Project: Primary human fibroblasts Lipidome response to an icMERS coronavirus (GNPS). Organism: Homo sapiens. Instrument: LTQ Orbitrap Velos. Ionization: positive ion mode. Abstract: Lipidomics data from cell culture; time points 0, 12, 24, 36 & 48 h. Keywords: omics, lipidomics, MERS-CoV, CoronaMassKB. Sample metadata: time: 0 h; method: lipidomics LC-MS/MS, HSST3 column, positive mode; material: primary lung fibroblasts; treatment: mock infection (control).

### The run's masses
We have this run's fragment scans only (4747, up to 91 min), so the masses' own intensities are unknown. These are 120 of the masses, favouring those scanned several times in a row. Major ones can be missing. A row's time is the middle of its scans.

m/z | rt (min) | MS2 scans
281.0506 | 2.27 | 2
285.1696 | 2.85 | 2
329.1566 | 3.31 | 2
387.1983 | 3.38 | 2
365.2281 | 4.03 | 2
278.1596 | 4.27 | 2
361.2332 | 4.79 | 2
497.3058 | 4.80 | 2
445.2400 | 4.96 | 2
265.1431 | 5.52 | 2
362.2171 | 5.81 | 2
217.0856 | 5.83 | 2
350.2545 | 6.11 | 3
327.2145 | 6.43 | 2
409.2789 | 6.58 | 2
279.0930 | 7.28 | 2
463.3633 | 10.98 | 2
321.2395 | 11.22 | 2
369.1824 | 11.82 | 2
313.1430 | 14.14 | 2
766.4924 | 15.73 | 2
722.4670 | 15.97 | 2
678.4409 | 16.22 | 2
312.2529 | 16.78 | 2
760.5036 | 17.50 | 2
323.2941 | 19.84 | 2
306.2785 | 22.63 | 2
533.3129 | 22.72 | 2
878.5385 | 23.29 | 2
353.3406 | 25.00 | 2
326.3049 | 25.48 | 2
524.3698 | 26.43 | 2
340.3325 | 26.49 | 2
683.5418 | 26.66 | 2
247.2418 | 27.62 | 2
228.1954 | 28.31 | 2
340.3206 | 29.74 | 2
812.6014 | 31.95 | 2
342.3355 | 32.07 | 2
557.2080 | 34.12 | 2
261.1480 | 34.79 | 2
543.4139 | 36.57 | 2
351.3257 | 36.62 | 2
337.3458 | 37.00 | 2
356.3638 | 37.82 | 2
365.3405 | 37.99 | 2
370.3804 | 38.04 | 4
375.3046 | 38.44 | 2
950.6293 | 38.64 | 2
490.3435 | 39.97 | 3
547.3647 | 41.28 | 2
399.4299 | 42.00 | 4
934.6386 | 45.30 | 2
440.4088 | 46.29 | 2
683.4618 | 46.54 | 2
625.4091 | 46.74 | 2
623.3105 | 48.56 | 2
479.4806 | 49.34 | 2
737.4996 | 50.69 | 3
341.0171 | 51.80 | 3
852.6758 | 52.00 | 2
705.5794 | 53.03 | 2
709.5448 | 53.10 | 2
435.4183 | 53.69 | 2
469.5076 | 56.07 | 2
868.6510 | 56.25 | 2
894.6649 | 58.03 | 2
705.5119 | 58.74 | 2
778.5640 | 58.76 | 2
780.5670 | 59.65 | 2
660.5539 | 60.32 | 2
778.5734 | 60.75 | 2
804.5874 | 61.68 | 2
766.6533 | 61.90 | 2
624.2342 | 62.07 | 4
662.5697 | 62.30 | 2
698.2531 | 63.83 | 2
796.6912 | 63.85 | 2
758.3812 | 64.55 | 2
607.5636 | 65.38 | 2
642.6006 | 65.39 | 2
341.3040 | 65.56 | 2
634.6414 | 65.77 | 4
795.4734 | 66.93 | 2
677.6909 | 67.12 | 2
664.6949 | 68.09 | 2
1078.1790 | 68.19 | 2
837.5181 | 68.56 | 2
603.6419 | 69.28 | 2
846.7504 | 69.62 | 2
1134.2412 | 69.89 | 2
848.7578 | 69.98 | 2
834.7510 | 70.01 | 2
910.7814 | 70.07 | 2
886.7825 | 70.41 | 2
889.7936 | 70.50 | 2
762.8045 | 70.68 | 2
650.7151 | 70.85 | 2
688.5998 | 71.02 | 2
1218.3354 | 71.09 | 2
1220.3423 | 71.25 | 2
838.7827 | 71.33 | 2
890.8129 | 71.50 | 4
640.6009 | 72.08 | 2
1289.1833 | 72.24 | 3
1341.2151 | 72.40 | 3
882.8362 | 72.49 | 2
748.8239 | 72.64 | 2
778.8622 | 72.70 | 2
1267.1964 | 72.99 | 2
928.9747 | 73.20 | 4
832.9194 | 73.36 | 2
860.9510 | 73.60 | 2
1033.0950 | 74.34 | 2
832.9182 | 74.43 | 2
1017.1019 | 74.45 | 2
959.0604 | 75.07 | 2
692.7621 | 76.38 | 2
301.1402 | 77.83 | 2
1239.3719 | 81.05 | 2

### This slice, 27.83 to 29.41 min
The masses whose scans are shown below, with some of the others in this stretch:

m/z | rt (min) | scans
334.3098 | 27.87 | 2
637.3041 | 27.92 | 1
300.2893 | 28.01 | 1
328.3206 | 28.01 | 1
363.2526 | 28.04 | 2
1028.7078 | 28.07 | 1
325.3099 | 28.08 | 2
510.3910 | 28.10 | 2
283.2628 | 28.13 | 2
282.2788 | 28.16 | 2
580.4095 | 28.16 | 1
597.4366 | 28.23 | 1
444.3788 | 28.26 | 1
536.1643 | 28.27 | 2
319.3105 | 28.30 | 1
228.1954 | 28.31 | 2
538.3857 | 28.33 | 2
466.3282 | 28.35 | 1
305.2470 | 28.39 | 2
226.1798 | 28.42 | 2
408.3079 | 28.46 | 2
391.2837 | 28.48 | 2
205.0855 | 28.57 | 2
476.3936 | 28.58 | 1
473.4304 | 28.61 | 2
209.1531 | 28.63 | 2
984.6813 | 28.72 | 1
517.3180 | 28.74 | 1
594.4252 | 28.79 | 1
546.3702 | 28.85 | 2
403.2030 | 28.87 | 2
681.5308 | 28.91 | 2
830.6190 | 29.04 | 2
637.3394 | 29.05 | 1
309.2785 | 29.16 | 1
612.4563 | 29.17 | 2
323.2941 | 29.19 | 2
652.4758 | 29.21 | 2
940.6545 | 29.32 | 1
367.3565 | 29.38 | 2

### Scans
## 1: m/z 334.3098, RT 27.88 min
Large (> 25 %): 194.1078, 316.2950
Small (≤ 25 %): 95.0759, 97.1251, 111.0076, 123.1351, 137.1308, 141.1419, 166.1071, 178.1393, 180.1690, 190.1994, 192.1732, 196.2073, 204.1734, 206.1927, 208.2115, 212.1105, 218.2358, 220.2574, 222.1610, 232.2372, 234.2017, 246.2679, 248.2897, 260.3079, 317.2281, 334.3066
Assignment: Tentative composition C22H40NO+.

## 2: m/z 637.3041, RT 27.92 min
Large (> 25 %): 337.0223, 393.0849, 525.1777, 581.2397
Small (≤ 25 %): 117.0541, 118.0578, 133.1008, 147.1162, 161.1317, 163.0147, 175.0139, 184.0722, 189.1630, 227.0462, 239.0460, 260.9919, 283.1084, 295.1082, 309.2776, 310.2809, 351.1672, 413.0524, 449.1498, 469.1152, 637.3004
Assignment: Tentative composition C33H51O8P2+. Estimated probability 0.58.
Peaks: 637.3004: precursor; 581.2397: C29H43O8P2+ (C4H8 lost); 525.1777: C25H35O8P2+; 469.1152: C21H27O8P2+; 393.0849: C15H23O8P2+; 337.0223: C11H15O8P2+; 309.2776: C20H37O2+; 239.0460: C11H12O4P+; 147.1162: C11H15+; 117.0541: C5H9O3+
Chance of each structure for C33H50O8P2 [M+H]+: CC(C)(C)c1ccc(OP2(=O)OCC3(CO2)COP(=O)(Oc2ccc(C(C)(C)C)cc2C(C)(C)C)OC3)c(C(C)(C)C)c1, p=0.28; not listed, p=0.72

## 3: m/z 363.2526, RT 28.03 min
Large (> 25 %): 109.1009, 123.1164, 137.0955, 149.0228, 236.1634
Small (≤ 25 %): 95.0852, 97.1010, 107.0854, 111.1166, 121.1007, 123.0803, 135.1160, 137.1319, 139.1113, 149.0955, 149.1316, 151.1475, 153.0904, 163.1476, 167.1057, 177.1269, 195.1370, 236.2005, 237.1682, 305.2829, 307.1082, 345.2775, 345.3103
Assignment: Ion C22H35O4+, likely [M+H]+ of C22H34O4; structure open. Estimated probability 0.89.
Peaks: 195.1370: C12H19O2+; 177.1269: C12H17O+; 167.1057: C10H15O2+; 163.1476: C12H19+; 153.0904: C9H13O2+; 151.1475: C11H19+; 149.1316: C11H17+; 149.0955: C10H13O+; 149.0228: C8H5O3+; 139.1113: C9H15O+; 137.1319: C10H17+; 137.0955: C9H13O+; 135.1160: C10H15+; 123.1164: C9H15+; 123.0803: C8H11O+; 121.1007: C9H13+; 111.1166: C8H15+; 109.1009: C8H13+; 107.0854: C8H11+; 97.1010: C7H13+; 95.0852: C7H11+

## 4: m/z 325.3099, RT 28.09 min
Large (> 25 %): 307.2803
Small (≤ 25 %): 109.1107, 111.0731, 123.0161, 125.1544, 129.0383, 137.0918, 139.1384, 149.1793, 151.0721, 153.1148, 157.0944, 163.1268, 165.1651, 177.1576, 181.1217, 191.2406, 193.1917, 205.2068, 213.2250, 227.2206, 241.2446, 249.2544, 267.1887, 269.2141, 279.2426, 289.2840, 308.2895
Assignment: The ion is C21H41O2+. This scan alone may not settle the call. Some main peaks are unassigned, so the spectrum may be mixed.

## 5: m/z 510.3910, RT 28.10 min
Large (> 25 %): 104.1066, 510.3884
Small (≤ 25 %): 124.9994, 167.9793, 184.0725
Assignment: Likely the lipid LPC O-18:0 (C26H56NO6P, [M+H]+). Estimated probability 0.75.
Peaks: 510.3884: precursor; 184.0725: C5H15NO4P+; 104.1066: C5H14NO+

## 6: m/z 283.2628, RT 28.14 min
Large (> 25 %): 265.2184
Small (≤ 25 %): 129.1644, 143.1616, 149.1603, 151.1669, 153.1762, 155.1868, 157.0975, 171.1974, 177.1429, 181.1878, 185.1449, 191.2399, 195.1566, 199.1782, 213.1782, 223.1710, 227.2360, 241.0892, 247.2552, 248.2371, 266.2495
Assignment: Tentative composition C18H35O2+. Some main peaks are unassigned, so the spectrum may be mixed.

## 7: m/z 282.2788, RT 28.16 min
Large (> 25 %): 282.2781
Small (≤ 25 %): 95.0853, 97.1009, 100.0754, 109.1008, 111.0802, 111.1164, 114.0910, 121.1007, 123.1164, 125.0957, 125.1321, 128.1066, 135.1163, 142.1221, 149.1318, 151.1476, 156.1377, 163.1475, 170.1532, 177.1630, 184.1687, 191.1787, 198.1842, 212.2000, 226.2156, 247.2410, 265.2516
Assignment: Lipid FA 18:1 amide (C18H35NO, [M+H]+), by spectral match. Compound class: fatty acid amide.
Peaks: 282.2781: precursor; 265.2516: C18H33O+ (NH3 lost); 247.2410: C18H31+ (H2O + NH3 lost); 226.2156: C14H28NO+ (C4H8 lost); 212.2000: C13H26NO+ (C5H10 lost); 198.1842: C12H24NO+ (C6H12 lost); 184.1687: C11H22NO+ (C7H14 lost); 170.1532: C10H20NO+; 156.1377: C9H18NO+; 151.1476: C11H19+; 149.1318: C11H17+; 142.1221: C8H16NO+; 135.1163: C10H15+; 128.1066: C7H14NO+; 125.1321: C9H17+; 125.0957: C8H13O+; 123.1164: C9H15+; 121.1007: C9H13+; 114.0910: C6H12NO+; 111.1164: C8H15+; 111.0802: C7H11O+; 109.1008: C8H13+; 100.0754: C5H10NO+; 97.1009: C7H13+; 95.0853: C7H11+

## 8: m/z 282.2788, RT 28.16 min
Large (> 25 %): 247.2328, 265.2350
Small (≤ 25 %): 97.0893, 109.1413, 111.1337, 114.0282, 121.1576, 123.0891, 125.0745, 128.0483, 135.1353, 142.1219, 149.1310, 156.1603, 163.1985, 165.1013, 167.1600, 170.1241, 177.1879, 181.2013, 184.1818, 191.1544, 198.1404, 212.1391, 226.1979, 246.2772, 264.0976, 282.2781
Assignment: Tentative composition C18H36NO+. Some main peaks are unassigned, so the spectrum may be mixed.

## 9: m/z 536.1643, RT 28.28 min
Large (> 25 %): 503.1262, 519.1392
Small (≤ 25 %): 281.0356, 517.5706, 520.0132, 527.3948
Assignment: Likely siloxane background ion. This scan alone may not settle the call. Estimated probability 0.93.

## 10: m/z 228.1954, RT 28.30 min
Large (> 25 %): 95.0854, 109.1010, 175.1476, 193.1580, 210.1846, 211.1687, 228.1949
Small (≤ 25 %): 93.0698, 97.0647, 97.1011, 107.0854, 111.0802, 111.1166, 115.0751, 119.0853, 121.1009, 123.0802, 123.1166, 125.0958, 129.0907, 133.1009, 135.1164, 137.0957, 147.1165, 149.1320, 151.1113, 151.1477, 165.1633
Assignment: The ion is C13H26NO2+. Estimated probability 1.00.
Peaks: 228.1949: precursor; 211.1687: C13H23O2+ (NH3 lost); 210.1846: C13H24NO+ (H2O lost); 193.1580: C13H21O+ (H2O + NH3 lost); 175.1476: C13H19+ (2 H2O + NH3 lost); 165.1633: C12H21+ (CH5NO2 lost); 151.1477: C11H19+ (C2H7NO2 lost); 151.1113: C10H15O+; 149.1320: C11H17+; 147.1165: C11H15+; 135.1164: C10H15+; 133.1009: C10H13+; 129.0907: C7H13O2+ (C6H13N lost); 125.0958: C8H13O+; 123.1166: C9H15+; 123.0802: C8H11O+; 121.1009: C9H13+; 119.0853: C9H11+; 115.0751: C6H11O2+; 111.1166: C8H15+; 111.0802: C7H11O+; 109.1010: C8H13+; 107.0854: C8H11+; 97.1011: C7H13+; 97.0647: C6H9O+; 95.0854: C7H11+; 93.0698: C7H9+

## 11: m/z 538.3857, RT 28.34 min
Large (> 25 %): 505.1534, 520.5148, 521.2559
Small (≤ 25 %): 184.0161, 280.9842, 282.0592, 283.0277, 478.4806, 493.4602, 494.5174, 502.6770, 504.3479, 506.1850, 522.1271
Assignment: Tentative composition C27H57NO7P+. This scan alone may not settle the call. Some main peaks are unassigned, so the spectrum may be mixed.

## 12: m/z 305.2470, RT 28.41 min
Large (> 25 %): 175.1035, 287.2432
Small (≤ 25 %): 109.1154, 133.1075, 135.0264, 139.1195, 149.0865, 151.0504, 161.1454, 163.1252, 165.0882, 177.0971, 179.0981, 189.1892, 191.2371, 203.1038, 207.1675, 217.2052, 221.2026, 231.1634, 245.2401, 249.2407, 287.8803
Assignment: The ion is C20H33O2+. This scan alone may not settle the call. Some main peaks are unassigned, so the spectrum may be mixed.

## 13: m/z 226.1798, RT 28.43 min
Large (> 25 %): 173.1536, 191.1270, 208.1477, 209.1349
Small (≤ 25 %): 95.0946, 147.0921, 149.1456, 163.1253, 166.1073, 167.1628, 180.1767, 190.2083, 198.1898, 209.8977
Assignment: The ion is C13H24NO2+. This scan alone may not settle the call.

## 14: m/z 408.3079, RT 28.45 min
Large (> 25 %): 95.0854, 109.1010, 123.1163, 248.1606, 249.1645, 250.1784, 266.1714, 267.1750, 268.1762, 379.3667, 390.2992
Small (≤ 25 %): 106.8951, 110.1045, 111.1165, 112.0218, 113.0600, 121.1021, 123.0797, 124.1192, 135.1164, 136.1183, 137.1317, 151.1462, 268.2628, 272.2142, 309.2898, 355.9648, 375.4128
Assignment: Neutral losses: H2O to 390.2992. Fragments with one fitting formula: 137.1317 C10H17+, 135.1164 C10H15+, 123.1163 C9H15+, 113.0600 C6H9O2+, 111.1165 C8H15+, 109.1010 C8H13+, 95.0854 C7H11+.

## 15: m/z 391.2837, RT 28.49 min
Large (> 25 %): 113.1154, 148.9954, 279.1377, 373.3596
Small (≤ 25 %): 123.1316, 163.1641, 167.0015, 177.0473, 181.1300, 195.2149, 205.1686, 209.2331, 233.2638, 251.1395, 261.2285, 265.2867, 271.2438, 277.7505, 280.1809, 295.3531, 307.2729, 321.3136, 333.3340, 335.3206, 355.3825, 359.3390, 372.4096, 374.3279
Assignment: Tentative composition C24H39O4+. This scan alone may not settle the call. Some main peaks are unassigned, so the spectrum may be mixed.

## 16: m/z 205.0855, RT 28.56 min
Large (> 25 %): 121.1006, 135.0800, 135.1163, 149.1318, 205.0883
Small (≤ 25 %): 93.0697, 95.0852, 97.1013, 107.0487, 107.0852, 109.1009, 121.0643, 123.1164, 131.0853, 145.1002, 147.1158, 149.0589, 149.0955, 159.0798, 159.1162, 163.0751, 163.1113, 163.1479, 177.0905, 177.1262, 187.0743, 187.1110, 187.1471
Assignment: The ion is C12H13O3+. Estimated probability 0.94.
Peaks: 187.0743: C12H11O2+ (H2O lost); 177.0905: C11H13O2+ (CO lost); 163.0751: C10H11O2+ (C2H2O lost); 159.0798: C11H11O+ (CH2O2 lost); 149.0955: C10H13O+ (C2O2 lost); 149.0589: C9H9O2+ (C3H4O lost); 135.0800: C9H11O+ (C3H2O2 lost); 131.0853: C10H11+ (C2H2O3 lost); 121.1006: C9H13+ (C3O3 lost); 121.0643: C8H9O+ (C4H4O2 lost); 107.0852: C8H11+ (C4H2O3 lost); 107.0487: C7H7O+ (C5H6O2 lost); 93.0697: C7H9+

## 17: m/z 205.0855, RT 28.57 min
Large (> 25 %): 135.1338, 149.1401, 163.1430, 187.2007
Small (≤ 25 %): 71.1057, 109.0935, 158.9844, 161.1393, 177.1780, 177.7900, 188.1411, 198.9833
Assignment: The ion is C12H13O3+. This scan alone may not settle the call. Some main peaks are unassigned, so the spectrum may be mixed.

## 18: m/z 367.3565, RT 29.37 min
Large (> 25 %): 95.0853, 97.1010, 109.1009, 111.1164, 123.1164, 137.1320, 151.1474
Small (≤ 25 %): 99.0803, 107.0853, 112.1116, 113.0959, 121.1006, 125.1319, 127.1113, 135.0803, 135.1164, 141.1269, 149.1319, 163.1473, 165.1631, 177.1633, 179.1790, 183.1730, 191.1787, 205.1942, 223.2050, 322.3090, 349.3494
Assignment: Ion C24H47O2+, likely [M+H]+ of C24H46O2; structure open. Estimated probability 0.96.
Peaks: 223.2050: C15H27O+; 191.1787: C14H23+; 183.1730: C12H23O+; 179.1790: C13H23+; 177.1633: C13H21+; 165.1631: C12H21+; 163.1473: C12H19+; 151.1474: C11H19+; 149.1319: C11H17+; 141.1269: C9H17O+; 137.1320: C10H17+; 135.1164: C10H15+; 127.1113: C8H15O+; 125.1319: C9H17+; 123.1164: C9H15+; 121.1006: C9H13+; 113.0959: C7H13O+; 111.1164: C8H15+; 109.1009: C8H13+; 107.0853: C8H11+; 99.0803: C6H11O+; 97.1010: C7H13+; 95.0853: C7H11+

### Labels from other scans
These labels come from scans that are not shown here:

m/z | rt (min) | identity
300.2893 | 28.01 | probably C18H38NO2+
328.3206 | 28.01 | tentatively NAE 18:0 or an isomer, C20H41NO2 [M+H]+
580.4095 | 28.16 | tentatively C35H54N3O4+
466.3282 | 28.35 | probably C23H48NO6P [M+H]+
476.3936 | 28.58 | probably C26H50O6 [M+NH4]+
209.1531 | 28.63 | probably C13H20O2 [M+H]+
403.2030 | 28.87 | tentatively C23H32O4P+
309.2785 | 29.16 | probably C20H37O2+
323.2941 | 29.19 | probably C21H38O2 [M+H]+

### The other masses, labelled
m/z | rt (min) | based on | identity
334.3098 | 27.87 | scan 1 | tentatively C22H40NO+
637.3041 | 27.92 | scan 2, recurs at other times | tentatively C33H51O8P2+ (perhaps background, or a peak's tail)
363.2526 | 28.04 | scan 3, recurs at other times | probably C22H34O4 [M+H]+ (perhaps background, or a peak's tail)
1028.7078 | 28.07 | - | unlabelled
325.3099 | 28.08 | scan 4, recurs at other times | probably C21H41O2+ (the spectrum may be mixed) (perhaps background, or a peak's tail)
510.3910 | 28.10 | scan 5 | likely LPC O-18:0, C26H56NO6P [M+H]+
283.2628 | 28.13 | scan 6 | tentatively C18H35O2+ (the spectrum may be mixed)
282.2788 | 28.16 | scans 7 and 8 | putatively FA 18:1 amide, C18H35NO [M+H]+, usually a lab contaminant
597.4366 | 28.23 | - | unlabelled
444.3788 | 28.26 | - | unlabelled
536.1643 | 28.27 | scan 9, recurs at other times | probably a siloxane background ion (perhaps background, or a peak's tail)
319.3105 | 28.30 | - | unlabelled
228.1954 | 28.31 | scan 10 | C13H26NO2+
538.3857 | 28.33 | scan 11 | tentatively C27H57NO7P+ (the spectrum may be mixed)
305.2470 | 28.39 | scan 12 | probably C20H33O2+ (the spectrum may be mixed)
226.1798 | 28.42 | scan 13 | probably C13H24NO2+
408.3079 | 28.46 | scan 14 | unlabelled
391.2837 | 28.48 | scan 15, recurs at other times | tentatively C24H39O4+ (the spectrum may be mixed) (perhaps background, or a peak's tail)
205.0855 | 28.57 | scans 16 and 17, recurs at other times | C12H13O3+ (perhaps background, or a peak's tail)
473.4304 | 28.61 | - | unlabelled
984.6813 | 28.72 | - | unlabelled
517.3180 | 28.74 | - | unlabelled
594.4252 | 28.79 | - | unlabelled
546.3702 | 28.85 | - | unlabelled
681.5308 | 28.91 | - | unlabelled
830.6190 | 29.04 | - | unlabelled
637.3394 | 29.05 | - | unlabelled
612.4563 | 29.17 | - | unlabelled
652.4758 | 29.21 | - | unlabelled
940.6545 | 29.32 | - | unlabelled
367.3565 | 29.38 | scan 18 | probably C24H46O2 [M+H]+